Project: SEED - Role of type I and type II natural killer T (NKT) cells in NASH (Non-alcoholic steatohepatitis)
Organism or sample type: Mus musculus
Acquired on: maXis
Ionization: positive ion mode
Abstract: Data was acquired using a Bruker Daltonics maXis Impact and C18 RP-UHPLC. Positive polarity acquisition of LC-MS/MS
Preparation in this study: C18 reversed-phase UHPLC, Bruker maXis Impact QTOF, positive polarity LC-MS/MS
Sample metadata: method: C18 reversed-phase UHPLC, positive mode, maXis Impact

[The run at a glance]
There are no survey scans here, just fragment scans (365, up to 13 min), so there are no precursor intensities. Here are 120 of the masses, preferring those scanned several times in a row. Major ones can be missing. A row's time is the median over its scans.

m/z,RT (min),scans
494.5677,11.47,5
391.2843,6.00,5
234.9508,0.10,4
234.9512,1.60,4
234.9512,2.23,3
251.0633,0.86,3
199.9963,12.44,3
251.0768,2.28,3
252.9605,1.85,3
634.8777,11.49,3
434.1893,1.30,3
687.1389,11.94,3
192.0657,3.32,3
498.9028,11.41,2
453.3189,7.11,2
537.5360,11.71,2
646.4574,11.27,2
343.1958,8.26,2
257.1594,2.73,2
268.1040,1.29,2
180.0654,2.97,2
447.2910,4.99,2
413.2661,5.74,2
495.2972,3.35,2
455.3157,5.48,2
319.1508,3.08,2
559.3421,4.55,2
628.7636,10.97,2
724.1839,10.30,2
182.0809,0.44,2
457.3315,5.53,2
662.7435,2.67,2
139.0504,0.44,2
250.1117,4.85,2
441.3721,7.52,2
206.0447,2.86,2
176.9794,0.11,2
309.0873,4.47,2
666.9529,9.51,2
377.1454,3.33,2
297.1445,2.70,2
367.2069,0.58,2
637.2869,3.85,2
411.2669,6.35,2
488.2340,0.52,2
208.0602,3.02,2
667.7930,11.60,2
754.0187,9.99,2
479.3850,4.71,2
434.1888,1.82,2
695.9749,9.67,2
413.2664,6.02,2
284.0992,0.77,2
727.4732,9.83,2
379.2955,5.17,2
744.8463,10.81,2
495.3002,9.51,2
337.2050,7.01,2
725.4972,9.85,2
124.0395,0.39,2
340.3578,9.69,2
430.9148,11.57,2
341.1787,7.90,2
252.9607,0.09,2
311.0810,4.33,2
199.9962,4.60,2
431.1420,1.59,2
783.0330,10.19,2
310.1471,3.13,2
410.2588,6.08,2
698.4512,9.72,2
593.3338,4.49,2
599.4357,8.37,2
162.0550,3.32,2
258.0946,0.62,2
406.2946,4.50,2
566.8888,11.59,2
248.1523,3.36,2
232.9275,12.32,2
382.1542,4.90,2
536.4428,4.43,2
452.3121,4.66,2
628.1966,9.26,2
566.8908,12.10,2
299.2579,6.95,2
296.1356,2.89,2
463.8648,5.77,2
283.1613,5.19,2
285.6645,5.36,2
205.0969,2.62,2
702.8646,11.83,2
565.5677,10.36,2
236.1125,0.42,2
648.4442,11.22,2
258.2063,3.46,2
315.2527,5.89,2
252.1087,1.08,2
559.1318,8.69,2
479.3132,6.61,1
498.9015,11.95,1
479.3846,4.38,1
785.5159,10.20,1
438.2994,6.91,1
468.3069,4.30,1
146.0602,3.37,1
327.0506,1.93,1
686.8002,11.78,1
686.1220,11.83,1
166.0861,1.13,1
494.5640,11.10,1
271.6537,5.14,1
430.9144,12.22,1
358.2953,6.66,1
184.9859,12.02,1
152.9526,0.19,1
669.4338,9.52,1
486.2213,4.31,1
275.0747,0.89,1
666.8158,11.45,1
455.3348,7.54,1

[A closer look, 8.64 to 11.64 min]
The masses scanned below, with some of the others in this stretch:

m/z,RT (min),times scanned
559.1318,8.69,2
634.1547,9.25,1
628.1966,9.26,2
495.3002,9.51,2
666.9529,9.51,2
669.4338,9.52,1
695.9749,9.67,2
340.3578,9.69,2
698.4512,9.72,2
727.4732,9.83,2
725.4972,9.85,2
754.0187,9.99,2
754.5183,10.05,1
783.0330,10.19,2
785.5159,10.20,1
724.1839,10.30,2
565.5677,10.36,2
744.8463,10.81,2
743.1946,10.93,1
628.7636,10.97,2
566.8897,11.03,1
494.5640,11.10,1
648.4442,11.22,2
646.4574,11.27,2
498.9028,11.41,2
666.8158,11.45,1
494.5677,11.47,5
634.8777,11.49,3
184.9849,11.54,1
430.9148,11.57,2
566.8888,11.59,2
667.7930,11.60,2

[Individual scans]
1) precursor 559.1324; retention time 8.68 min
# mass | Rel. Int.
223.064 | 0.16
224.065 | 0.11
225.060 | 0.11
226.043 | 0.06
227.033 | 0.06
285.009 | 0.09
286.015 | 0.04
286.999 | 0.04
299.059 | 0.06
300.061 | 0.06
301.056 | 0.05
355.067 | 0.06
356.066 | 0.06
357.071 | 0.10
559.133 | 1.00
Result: Likely siloxane background ion. A better scan would help confirm this.

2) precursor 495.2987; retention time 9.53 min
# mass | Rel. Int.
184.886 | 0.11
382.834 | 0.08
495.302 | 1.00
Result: Ion formula probably C33H39N2O2+. A better scan would help confirm this.

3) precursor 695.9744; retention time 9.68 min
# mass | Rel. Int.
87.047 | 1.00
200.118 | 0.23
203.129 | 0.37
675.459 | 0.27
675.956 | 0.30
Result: No confident formula. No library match.

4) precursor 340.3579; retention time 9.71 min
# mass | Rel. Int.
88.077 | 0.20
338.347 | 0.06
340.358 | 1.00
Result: Composition C22H46NO+; not identified further. A better scan would help confirm this.

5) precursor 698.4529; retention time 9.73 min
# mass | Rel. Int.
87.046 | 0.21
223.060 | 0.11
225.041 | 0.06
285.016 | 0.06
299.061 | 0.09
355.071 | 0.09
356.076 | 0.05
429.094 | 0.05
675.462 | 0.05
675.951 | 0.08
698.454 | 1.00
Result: Likely siloxane background ion.

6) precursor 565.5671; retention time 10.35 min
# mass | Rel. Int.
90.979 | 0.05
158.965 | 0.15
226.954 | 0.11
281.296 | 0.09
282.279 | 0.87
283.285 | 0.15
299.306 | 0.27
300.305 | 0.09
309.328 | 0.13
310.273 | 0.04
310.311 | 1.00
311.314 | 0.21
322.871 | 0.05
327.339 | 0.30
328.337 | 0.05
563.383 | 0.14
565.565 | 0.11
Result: [M+H]+ of C36H72N2O2; probably N-[2-(hexadecanoylamino)ethyl]octadecanamide, CCCCCCCCCCCCCCCCCC(=O)NCCNC(=O)CCCCCCCCCCCCCCC or a near isomer.
Peak formulas, by exact mass: 281.296 C18H37N2+; 282.279 C18H36NO+; 299.306 C18H39N2O+; 309.328 C20H41N2+; 310.311 C20H40NO+; 327.339 C20H43N2O+; 565.565 precursor

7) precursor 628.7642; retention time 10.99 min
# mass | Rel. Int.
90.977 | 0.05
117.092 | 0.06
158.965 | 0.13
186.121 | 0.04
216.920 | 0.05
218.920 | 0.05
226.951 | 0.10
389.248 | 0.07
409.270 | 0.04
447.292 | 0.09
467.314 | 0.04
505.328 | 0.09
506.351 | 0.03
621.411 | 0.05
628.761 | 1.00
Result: Likely inorganic or metal-containing ion. A better scan would help confirm this.

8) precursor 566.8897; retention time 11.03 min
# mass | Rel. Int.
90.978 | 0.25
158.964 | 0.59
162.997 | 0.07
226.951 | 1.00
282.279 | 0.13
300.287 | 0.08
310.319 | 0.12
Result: Likely salt cluster ion.

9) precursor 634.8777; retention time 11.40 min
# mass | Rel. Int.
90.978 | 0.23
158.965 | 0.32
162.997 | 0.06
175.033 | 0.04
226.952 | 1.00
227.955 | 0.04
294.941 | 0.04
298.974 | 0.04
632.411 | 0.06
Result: Likely salt cluster ion.

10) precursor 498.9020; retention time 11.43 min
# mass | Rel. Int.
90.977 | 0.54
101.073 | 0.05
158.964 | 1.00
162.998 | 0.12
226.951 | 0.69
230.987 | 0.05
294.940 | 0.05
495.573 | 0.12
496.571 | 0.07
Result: Likely salt cluster ion.

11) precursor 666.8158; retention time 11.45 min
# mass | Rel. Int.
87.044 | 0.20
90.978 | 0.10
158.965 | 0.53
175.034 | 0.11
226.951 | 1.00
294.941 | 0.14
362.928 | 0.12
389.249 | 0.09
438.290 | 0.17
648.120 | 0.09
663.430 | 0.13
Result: Likely inorganic or metal-containing ion.

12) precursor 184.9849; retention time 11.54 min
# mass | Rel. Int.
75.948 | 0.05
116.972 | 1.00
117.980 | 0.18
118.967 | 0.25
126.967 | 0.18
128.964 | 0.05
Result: Likely inorganic or metal-containing ion.

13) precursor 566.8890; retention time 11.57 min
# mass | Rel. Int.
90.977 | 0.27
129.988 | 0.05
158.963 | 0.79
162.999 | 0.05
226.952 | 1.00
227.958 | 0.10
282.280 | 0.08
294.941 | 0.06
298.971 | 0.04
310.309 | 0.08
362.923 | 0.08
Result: Likely salt cluster ion.

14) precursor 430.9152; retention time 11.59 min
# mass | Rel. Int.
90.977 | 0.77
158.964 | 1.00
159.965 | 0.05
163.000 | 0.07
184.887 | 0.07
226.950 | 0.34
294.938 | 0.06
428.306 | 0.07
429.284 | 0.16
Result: Likely salt cluster ion.

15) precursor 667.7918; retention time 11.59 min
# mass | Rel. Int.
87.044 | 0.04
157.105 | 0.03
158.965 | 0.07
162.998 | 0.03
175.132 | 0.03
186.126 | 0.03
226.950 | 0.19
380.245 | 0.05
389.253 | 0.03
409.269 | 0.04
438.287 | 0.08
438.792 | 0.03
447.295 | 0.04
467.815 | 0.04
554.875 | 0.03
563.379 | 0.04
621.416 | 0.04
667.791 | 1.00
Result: Likely inorganic or metal-containing ion. A better scan would help confirm this.

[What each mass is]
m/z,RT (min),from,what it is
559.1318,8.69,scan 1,probably a siloxane background ion
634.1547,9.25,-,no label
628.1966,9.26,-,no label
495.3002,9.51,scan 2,tentatively C33H39N2O2+
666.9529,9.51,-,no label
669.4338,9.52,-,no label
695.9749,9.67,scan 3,no label
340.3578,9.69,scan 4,probably C22H46NO+
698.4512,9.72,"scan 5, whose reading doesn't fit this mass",no label
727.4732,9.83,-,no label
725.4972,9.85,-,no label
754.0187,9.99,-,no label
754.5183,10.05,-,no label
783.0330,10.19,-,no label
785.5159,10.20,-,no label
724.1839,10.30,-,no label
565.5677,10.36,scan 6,"likely N-[2-(hexadecanoylamino)ethyl]octadecanamide or an isomer, C36H72N2O2 [M+H]+, usually a lab contaminant"
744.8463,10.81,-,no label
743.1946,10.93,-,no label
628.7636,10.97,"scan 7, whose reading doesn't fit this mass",no label
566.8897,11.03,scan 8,probably a salt cluster ion
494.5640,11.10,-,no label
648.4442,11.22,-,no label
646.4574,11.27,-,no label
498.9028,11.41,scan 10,probably a salt cluster ion
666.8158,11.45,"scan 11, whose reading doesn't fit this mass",no label
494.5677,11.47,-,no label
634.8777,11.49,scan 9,probably a salt cluster ion
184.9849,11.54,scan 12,probably an inorganic or metal-containing ion
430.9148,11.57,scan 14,probably a salt cluster ion
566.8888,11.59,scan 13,probably a salt cluster ion
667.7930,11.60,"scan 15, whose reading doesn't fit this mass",no label